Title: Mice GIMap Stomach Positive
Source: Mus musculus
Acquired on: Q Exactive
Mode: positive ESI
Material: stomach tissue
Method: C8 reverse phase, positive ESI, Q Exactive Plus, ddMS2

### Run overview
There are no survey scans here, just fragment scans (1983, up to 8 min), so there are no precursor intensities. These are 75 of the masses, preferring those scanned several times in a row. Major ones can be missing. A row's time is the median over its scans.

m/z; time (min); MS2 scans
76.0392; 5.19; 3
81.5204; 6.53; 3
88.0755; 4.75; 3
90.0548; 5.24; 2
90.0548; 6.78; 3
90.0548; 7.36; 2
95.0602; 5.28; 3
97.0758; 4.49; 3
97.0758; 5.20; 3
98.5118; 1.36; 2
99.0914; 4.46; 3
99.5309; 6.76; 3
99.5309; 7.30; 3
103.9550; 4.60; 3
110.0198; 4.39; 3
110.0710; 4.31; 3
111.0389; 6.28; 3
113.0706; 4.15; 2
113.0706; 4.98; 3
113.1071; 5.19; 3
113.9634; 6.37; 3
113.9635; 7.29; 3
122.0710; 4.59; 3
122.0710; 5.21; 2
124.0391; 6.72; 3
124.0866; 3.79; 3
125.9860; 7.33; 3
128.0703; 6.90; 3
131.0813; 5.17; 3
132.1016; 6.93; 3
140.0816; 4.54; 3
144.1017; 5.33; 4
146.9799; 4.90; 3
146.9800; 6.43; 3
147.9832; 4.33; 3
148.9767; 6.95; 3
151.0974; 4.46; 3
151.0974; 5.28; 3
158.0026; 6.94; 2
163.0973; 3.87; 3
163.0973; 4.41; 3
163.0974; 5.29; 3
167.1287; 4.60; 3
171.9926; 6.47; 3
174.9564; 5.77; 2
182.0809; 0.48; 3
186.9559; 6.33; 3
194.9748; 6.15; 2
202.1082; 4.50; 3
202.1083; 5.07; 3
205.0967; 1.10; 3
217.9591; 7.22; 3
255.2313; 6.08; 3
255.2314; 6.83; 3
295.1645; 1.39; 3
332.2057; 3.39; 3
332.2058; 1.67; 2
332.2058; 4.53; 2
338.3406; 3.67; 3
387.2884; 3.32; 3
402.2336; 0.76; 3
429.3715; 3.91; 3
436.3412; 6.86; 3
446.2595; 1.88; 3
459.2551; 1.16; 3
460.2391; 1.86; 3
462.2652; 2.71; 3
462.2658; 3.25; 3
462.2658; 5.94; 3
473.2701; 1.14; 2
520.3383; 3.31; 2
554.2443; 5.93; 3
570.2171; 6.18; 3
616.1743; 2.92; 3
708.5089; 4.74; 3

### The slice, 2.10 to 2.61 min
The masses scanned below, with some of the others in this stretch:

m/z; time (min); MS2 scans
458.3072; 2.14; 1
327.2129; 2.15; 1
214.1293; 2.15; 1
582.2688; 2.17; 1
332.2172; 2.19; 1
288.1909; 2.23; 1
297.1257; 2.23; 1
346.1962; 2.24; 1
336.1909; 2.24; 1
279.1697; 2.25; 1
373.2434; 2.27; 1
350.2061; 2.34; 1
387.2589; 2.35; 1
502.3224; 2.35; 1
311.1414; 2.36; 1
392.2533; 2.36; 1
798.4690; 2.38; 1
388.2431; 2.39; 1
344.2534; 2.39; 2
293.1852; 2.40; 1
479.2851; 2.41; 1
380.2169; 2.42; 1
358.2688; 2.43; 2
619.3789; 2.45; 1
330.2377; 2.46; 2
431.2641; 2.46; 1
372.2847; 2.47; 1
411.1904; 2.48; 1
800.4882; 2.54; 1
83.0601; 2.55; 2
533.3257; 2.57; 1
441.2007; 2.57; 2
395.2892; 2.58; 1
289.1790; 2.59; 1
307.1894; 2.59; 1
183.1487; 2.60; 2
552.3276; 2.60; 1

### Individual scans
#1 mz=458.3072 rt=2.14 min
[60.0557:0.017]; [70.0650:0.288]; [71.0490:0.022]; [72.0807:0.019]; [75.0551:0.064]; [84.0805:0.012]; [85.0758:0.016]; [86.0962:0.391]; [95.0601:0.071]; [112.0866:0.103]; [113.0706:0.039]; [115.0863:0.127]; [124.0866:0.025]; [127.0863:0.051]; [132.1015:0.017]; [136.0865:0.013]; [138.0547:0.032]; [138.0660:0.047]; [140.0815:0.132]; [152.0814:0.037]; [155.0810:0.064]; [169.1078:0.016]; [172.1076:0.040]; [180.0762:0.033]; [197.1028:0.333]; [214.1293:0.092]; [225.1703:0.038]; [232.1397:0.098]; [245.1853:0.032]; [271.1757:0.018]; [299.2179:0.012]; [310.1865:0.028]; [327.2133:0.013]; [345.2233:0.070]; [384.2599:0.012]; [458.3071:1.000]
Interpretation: Ion C20H40N7O5+, likely [M+H]+ of C20H39N7O5; structure open.
Peak assignments: 70.0650: C4H8N+; 71.0490: C4H7O+; 72.0807: C4H10N+; 75.0551: C2H7N2O+; 85.0758: C4H9N2+; 86.0962: C5H12N+; 95.0601: C5H7N2+; 112.0866: C5H10N3+; 113.0706: C5H9N2O+; 115.0863: C5H11N2O+; 124.0866: C6H10N3+; 127.0863: C6H11N2O+; 132.1015: C6H14NO2+; 138.0547: C7H8NO2+; 138.0660: C6H8N3O+; 140.0815: C6H10N3O+; 152.0814: C7H10N3O+; 155.0810: C7H11N2O2+; 169.1078: C7H13N4O+; 172.1076: C7H14N3O2+; 180.0762: C8H10N3O2+; 197.1028: C8H13N4O2+; 214.1293: C8H16N5O2+; 225.1703: C11H21N4O+; 232.1397: C8H18N5O3+; 245.1853: C12H25N2O3+; 271.1757: C12H23N4O3+; 310.1865: C14H24N5O3+; 345.2233: C14H29N6O4+; 458.3071: C20H40N7O5+ precursor

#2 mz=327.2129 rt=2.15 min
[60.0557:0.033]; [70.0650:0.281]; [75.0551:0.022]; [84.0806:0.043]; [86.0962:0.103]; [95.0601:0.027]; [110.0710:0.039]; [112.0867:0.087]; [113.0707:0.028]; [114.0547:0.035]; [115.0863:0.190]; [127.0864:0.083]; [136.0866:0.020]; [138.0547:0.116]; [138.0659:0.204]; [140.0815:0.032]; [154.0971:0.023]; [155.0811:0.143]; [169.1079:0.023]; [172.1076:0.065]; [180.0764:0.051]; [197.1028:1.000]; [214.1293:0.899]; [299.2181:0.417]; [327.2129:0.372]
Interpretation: Losses from the precursor: CO to 299.2181. Fragments with one fitting formula: 172.1076 C7H14N3O2+, 138.0659 C6H8N3O+, 127.0864 C6H11N2O+, 115.0863 C5H11N2O+, 112.0867 C5H10N3+, 86.0962 C5H12N+, 70.0650 C4H8N+. Possible markers: 70.0650 (proline immonium). Ranked ion formulas (unconfirmed): C14H27N6O3+ 0.35. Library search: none.

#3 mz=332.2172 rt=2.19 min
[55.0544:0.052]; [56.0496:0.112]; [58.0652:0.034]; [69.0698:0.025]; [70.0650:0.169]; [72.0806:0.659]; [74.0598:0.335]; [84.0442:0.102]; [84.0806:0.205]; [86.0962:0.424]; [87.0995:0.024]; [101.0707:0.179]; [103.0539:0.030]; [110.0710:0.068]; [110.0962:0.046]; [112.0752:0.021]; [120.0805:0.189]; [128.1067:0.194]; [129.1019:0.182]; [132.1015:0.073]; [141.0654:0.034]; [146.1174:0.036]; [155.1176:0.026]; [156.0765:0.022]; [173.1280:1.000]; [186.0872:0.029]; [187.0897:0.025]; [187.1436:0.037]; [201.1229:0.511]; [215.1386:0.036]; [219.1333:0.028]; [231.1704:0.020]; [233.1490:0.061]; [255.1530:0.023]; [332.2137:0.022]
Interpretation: Ion C15H30N3O5+, likely [M+H]+ of C15H29N3O5; structure open.
Structure candidates for C15H29N3O5 [M+H]+, most likely first: Thr-Val-Leu, CC(C)CC(NC(=O)C(NC(=O)C(N)C(C)O)C(C)C)C(=O)O, p=20%; Thr-Val-Ile, CCC(C)C(NC(=O)C(NC(=O)C(N)C(C)O)C(C)C)C(=O)O, p=14%; something else, p=66%
Peak assignments: 55.0544: C4H7+; 56.0496: C3H6N+; 70.0650: C4H8N+; 72.0806: C4H10N+; 74.0598: C3H8NO+; 84.0442: C4H6NO+; 84.0806: C5H10N+; 86.0962: C5H12N+; 101.0707: C4H9N2O+; 110.0710: C5H8N3+; 110.0962: C7H12N+; 120.0805: C8H10N+; 128.1067: C7H14NO+; 129.1019: C6H13N2O+; 132.1015: C6H14NO2+; 173.1280: C8H17N2O2+; 201.1229: C9H17N2O3+; 233.1490: C10H21N2O4+; 332.2137: C15H30N3O5+ precursor

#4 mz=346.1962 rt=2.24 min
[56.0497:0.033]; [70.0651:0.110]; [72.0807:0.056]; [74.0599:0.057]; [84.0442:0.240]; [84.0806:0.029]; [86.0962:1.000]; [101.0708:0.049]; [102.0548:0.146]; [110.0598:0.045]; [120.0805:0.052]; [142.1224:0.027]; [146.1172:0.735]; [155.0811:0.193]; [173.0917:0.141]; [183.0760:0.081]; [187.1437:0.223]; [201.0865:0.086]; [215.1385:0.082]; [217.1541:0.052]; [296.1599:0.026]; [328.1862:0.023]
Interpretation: Ion C15H28N3O6+, likely [M+H]+ of C15H27N3O6; structure open. Likely class: Polypeptides. This scan alone may not settle the call.
Structure candidates for C15H27N3O6 [M+H]+, most likely first: Val-Asp-Ile, CCC(C)C(NC(=O)C(CC(=O)O)NC(=O)C(N)C(C)C)C(=O)O, p=15%; something else, p=85%
Peak assignments: 70.0651: C4H8N+; 72.0807: C4H10N+; 74.0599: C3H8NO+; 84.0442: C4H6NO+; 86.0962: C5H12N+; 101.0708: C4H9N2O+; 102.0548: C4H8NO2+; 110.0598: C6H8NO+; 120.0805: C8H10N+; 146.1172: C7H16NO2+; 155.0811: C7H11N2O2+; 173.0917: C7H13N2O3+; 183.0760: C8H11N2O3+; 187.1437: C9H19N2O2+; 201.0865: C8H13N2O4+; 215.1385: C10H19N2O3+; 217.1541: C10H21N2O3+

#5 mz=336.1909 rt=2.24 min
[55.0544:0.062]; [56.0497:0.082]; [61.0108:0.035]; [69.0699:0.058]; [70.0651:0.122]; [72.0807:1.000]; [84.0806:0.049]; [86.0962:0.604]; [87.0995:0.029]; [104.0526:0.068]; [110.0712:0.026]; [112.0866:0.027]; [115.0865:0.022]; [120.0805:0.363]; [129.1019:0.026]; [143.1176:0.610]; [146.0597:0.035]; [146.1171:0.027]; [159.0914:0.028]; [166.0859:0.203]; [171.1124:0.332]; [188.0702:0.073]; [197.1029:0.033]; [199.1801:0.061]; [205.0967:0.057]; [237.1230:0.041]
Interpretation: Tentatively Val-Ala-Phe, CC(NC(=O)C(N)C(C)C)C(=O)NC(Cc1ccccc1)C(=O)O or a related isomer (C17H25N3O4, [M+H]+).
Structure candidates for C17H25N3O4 [M+H]+, most likely first: Val-Ala-Phe, CC(NC(=O)C(N)C(C)C)C(=O)NC(Cc1ccccc1)C(=O)O, p=34%; Ala-Val-Phe, CC(N)C(=O)NC(C(=O)NC(Cc1ccccc1)C(=O)O)C(C)C, p=11%; Gly-Leu-Phe, CC(C)CC(NC(=O)CN)C(=O)NC(Cc1ccccc1)C(=O)O, p=5%; something else, p=50%
Peak assignments: 55.0544: C4H7+; 56.0497: C3H6N+; 69.0699: C5H9+; 70.0651: C4H8N+; 72.0807: C4H10N+; 84.0806: C5H10N+; 86.0962: C5H12N+; 120.0805: C8H10N+; 143.1176: C7H15N2O+; 166.0859: C9H12NO2+; 171.1124: C8H15N2O2+; 188.0702: C11H10NO2+; 199.1801: C11H23N2O+; 205.0967: C11H13N2O2+; 237.1230: C12H17N2O3+

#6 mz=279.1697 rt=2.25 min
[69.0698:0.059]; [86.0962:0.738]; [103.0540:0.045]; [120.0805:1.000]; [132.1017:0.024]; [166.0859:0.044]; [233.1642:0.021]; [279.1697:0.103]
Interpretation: Tentatively H-Phe-Leu-OH, CC(C)CC(NC(=O)C(N)Cc1ccccc1)C(=O)O or a related isomer (C15H22N2O3, [M+H]+). Likely class: Carboxylic acids and derivatives.
Peak assignments: 69.0698: C5H9+; 86.0962: C5H12N+; 103.0540: C8H7+; 120.0805: C8H10N+; 166.0859: C9H12NO2+; 279.1697: C15H23N2O3+ precursor

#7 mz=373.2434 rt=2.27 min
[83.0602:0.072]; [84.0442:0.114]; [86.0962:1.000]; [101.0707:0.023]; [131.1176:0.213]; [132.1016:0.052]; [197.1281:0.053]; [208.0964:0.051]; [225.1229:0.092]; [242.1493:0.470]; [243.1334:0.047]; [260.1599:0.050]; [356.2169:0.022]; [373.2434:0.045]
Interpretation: Tentatively Gln-Leu-Ile, CCC(C)C(NC(=O)C(CC(C)C)NC(=O)C(N)CCC(N)=O)C(=O)O or a related isomer (C17H32N4O5, [M+H]+).
Peak assignments: 83.0602: C4H7N2+; 84.0442: C4H6NO+; 86.0962: C5H12N+; 131.1176: C6H15N2O+; 132.1016: C6H14NO2+; 197.1281: C10H17N2O2+; 225.1229: C11H17N2O3+; 242.1493: C11H20N3O3+; 243.1334: C11H19N2O4+; 260.1599: C11H22N3O4+; 373.2434: C17H33N4O5+ precursor

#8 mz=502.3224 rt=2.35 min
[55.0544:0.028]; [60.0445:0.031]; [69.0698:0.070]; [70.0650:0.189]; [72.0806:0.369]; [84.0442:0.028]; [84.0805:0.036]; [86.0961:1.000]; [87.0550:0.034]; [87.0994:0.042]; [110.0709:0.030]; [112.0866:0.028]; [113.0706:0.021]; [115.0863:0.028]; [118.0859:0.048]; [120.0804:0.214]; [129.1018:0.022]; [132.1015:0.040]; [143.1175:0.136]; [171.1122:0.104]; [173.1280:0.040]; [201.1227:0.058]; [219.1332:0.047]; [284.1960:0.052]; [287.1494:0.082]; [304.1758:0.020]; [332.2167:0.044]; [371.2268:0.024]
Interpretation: Ion C23H44N5O7+, likely [M+H]+ of C23H43N5O7; structure open.
Peak assignments: 69.0698: C5H9+; 70.0650: C4H8N+; 72.0806: C4H10N+; 86.0961: C5H12N+; 118.0859: C5H12NO2+; 120.0804: C8H10N+; 132.1015: C6H14NO2+; 143.1175: C7H15N2O+; 171.1122: C8H15N2O2+; 173.1280: C8H17N2O2+; 201.1227: C9H17N2O3+; 219.1332: C9H19N2O4+; 284.1960: C14H26N3O3+; 287.1494: C14H23O6+; 332.2167: C15H30N3O5+

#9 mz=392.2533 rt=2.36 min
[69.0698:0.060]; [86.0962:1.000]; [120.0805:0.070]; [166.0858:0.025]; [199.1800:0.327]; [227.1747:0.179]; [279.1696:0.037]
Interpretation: Tentatively Leu-Leu-Phe, CC(C)CC(N)C(=O)NC(CC(C)C)C(=O)NC(Cc1ccccc1)C(=O)O or a related isomer (C21H33N3O4, [M+H]+). Likely class: Polypeptides.
Structure candidates for C21H33N3O4 [M+H]+, most likely first: Leu-Leu-Phe, CC(C)CC(N)C(=O)NC(CC(C)C)C(=O)NC(Cc1ccccc1)C(=O)O, p=21%; Ile-Leu-Phe, CCC(C)C(N)C(=O)NC(CC(C)C)C(=O)NC(Cc1ccccc1)C(=O)O, p=5%; Leu-Ile-Phe, CCC(C)C(NC(=O)C(N)CC(C)C)C(=O)NC(Cc1ccccc1)C(=O)O, p=5%; Ile-Ile-Phe, CCC(C)C(N)C(=O)NC(C(=O)NC(Cc1ccccc1)C(=O)O)C(C)CC, p=4%; something else, p=65%
Peak assignments: 69.0698: C5H9+; 86.0962: C5H12N+; 120.0805: C8H10N+; 199.1800: C11H23N2O+; 227.1747: C12H23N2O2+

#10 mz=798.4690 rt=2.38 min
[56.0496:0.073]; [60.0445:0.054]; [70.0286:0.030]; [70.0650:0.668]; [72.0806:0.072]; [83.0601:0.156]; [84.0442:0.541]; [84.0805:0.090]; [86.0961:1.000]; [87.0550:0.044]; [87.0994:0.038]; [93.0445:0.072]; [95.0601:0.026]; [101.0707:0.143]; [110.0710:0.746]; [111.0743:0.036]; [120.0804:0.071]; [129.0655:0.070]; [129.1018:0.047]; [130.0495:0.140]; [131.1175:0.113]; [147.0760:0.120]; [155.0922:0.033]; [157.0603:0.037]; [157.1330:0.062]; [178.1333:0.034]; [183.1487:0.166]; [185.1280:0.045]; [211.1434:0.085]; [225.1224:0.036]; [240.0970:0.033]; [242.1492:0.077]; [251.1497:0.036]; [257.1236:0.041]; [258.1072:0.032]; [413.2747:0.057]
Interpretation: Ion formula probably C36H64N9O11+.
Peak assignments: 56.0496: C3H6N+; 60.0445: C2H6NO+; 70.0650: C4H8N+; 72.0806: C4H10N+; 83.0601: C4H7N2+; 84.0442: C4H6NO+; 84.0805: C5H10N+; 86.0961: C5H12N+; 87.0550: C3H7N2O+; 93.0445: C5H5N2+; 101.0707: C4H9N2O+; 110.0710: C5H8N3+; 120.0804: C8H10N+; 129.0655: C5H9N2O2+; 129.1018: C6H13N2O+; 130.0495: C5H8NO3+; 131.1175: C6H15N2O+; 147.0760: C5H11N2O3+; 157.1330: C8H17N2O+; 183.1487: C10H19N2O+; 185.1280: C9H17N2O2+; 211.1434: C11H19N2O2+; 242.1492: C11H20N3O3+; 257.1236: C10H17N4O4+

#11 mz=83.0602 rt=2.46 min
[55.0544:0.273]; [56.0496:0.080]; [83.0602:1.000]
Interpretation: Ion C4H7N2+, likely [M+H]+ of C4H6N2; structure open.

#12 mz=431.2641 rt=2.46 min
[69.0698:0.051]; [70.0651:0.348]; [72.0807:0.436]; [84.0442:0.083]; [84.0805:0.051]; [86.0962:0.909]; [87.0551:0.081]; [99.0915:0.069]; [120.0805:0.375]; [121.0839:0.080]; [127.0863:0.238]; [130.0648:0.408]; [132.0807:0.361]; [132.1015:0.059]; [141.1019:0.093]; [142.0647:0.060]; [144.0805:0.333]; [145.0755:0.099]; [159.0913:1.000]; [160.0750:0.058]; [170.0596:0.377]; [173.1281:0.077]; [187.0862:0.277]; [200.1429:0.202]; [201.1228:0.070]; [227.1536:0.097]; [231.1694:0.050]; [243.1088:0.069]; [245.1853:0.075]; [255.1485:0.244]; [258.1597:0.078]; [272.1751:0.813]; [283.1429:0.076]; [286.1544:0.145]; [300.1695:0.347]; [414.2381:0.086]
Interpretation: Tentatively CCC(C)C(NC(=O)C(NC(=O)C(N)Cc1c[nH]c2ccccc12)C(C)CC)C(=O)O or a related isomer (C23H34N4O4, [M+H]+).
Structure candidates for C23H34N4O4 [M+H]+, most likely first: CCC(C)C(NC(=O)C(NC(=O)C(N)Cc1c[nH]c2ccccc12)C(C)CC)C(=O)O, p=15%; CCC(C)C(NC(=O)C(N)Cc1c[nH]c2ccccc12)C(=O)NC(CC(C)C)C(=O)O, p=7%; something else, p=78%
Peak assignments: 69.0698: C5H9+; 70.0651: C4H8N+; 72.0807: C4H10N+; 84.0442: C4H6NO+; 84.0805: C5H10N+; 86.0962: C5H12N+; 87.0551: C3H7N2O+; 99.0915: C5H11N2+; 120.0805: C8H10N+; 127.0863: C6H11N2O+; 130.0648: C9H8N+; 132.0807: C9H10N+; 132.1015: C6H14NO2+; 141.1019: C7H13N2O+; 142.0647: C10H8N+; 144.0805: C10H10N+; 145.0755: C9H9N2+; 159.0913: C10H11N2+; 160.0750: C10H10NO+; 170.0596: C11H8NO+; 173.1281: C8H17N2O2+; 187.0862: C11H11N2O+; 200.1429: C14H18N+; 201.1228: C9H17N2O3+; 227.1536: C15H19N2+; 231.1694: C11H23N2O3+; 243.1088: C9H15N4O4+; 245.1853: C12H25N2O3+; 255.1485: C16H19N2O+; 258.1597: C15H20N3O+; 272.1751: C16H22N3O+; 283.1429: C17H19N2O2+; 286.1544: C16H20N3O2+; 300.1695: C17H22N3O2+; 414.2381: C23H32N3O4+

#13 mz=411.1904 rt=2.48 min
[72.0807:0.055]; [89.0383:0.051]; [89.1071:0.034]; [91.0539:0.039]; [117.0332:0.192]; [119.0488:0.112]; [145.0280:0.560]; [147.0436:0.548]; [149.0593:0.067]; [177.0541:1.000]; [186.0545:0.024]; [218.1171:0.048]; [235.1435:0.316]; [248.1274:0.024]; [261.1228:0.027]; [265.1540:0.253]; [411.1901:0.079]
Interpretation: [M+H]+ of C23H26N2O5, probably COc1cc(C=CC(=O)NCCCCNC(=O)C=Cc2ccc(O)cc2)ccc1O. Likely class: Cinnamic acids and derivatives.
Structure candidates for C23H26N2O5 [M+H]+, most likely first: COc1cc(C=CC(=O)NCCCCNC(=O)C=Cc2ccc(O)cc2)ccc1O, p=73%; Coumaroyl feruloylputrescine, COc1cc(C=CC(=O)N(CCCCN)C(=O)C=Cc2ccc(O)cc2)ccc1O, p=4%; something else, p=23%
Peak assignments: 72.0807: C4H10N+; 89.0383: C7H5+; 117.0332: C8H5O+; 119.0488: C8H7O+; 145.0280: C9H5O2+; 147.0436: C9H7O2+ coumaroyl acylium; 149.0593: C9H9O2+; 177.0541: C10H9O3+ feruloyl acylium; 218.1171: C13H16NO2+; 235.1435: C13H19N2O2+; 265.1540: C14H21N2O3+; 411.1901: C23H27N2O5+ precursor

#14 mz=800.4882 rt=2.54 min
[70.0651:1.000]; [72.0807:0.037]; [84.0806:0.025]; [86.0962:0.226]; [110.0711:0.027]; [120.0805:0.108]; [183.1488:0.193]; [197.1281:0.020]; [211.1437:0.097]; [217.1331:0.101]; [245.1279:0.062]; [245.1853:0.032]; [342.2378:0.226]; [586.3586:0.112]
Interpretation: Fragments with one fitting formula: 120.0805 C8H10N+, 86.0962 C5H12N+, 70.0651 C4H8N+. Possible markers: 86.0962 (leucine or isoleucine immonium), 70.0651 (proline immonium). Formula: undetermined. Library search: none.

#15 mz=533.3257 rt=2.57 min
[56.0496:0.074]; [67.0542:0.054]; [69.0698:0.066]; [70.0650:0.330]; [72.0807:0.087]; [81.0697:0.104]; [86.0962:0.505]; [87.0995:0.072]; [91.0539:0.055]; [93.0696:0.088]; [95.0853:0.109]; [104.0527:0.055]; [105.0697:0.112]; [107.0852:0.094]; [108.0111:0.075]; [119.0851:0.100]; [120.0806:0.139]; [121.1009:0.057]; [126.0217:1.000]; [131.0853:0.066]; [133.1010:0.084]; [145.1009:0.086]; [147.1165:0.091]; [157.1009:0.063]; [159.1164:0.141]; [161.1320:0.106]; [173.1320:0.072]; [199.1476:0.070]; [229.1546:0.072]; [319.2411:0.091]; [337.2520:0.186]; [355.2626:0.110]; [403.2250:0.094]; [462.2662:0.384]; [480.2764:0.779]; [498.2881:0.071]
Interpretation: Ion C26H49N2O7S+, likely [M+NH4]+ of C26H45NO7S; structure open. Likely class: Steroids and steroid derivatives.
Structure candidates for C26H45NO7S [M+NH4]+, most likely first: CC(CCC(=O)NCCS(=O)(=O)O)C1CCC2C3(O)CCC4CC(O)CCC4(C)C3CC(O)C12C, p=13%; CC1CC(O)CC2CC(O)C3C(CC(O)C4(C)C(C(C)CCC(=O)NCCS(=O)(=O)O)CCC34)C12, p=5%; taurohyocholic acid, CC(CCC(=O)NCCS(=O)(=O)O)C1CCC2C3C(O)C(O)C4CC(O)CCC4(C)C3CCC12C, p=4%; CC(CCC(=O)NCCS(=O)(=O)O)C1CCC2(O)C3C(O)CC4CC(O)CCC4(C)C3CCC12C, p=3%; something else, p=75%
Peak assignments: 56.0496: C3H6N+; 67.0542: C5H7+; 69.0698: C5H9+; 70.0650: C4H8N+; 72.0807: C4H10N+; 81.0697: C6H9+; 86.0962: C5H12N+; 91.0539: C7H7+; 93.0696: C7H9+; 95.0853: C7H11+; 104.0527: C4H10NS+; 105.0697: C8H9+; 107.0852: C8H11+; 108.0111: C2H6NO2S+; 119.0851: C9H11+; 120.0806: C8H10N+; 121.1009: C9H13+; 126.0217: C2H8NO3S+; 131.0853: C10H11+; 133.1010: C10H13+; 145.1009: C11H13+; 147.1165: C11H15+; 157.1009: C12H13+; 159.1164: C12H15+; 161.1320: C12H17+; 173.1320: C13H17+; 199.1476: C15H19+; 229.1546: C11H21N2O3+; 355.2626: C24H35O2+; 403.2250: C19H35N2O5S+; 462.2662: C26H40NO4S+; 480.2764: C26H42NO5S+; 498.2881: C26H44NO6S+

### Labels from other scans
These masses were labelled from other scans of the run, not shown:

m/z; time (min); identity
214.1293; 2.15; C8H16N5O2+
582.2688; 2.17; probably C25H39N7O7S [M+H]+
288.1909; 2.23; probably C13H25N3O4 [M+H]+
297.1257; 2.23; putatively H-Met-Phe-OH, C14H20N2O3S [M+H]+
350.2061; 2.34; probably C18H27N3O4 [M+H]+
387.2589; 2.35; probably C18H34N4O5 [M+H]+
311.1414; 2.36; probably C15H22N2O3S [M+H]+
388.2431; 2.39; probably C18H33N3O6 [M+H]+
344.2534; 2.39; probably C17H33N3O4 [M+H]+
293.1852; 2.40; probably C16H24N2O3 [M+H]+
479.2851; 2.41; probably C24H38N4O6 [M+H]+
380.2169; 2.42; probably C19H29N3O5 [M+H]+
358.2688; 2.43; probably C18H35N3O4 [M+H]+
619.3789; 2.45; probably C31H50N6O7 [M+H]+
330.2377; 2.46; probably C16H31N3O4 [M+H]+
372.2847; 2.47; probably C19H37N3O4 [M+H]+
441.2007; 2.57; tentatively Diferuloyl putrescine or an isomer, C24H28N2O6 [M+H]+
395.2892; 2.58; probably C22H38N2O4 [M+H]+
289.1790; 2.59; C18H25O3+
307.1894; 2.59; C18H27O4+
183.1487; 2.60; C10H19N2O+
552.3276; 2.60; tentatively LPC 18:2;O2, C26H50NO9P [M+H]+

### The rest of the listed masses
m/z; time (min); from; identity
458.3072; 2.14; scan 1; probably C20H39N7O5 [M+H]+
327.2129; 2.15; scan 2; no label
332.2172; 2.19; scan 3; probably C15H29N3O5 [M+H]+
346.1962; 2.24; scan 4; probably C15H27N3O6 [M+H]+
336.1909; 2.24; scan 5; tentatively Val-Ala-Phe or an isomer, C17H25N3O4 [M+H]+
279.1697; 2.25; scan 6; tentatively H-Phe-Leu-OH or an isomer, C15H22N2O3 [M+H]+
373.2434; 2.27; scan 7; tentatively Gln-Leu-Ile or an isomer, C17H32N4O5 [M+H]+
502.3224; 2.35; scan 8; probably C23H43N5O7 [M+H]+
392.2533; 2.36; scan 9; tentatively Leu-Leu-Phe or an isomer, C21H33N3O4 [M+H]+
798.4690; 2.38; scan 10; tentatively C36H64N9O11+
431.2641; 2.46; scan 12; tentatively CCC(C)C(NC(=O)C(NC(=O)C(N)Cc1c[nH]c2ccccc12)C(C)CC)C(=O)O or an isomer, C23H34N4O4 [M+H]+
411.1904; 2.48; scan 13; likely COc1cc(C=CC(=O)NCCCCNC(=O)C=Cc2ccc(O)cc2)ccc1O, C23H26N2O5 [M+H]+
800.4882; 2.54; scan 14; no label
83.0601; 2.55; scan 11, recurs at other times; probably C4H6N2 [M+H]+ (perhaps background, or a peak's tail)
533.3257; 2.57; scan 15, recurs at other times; probably C26H45NO7S [M+NH4]+ (perhaps background, or a peak's tail)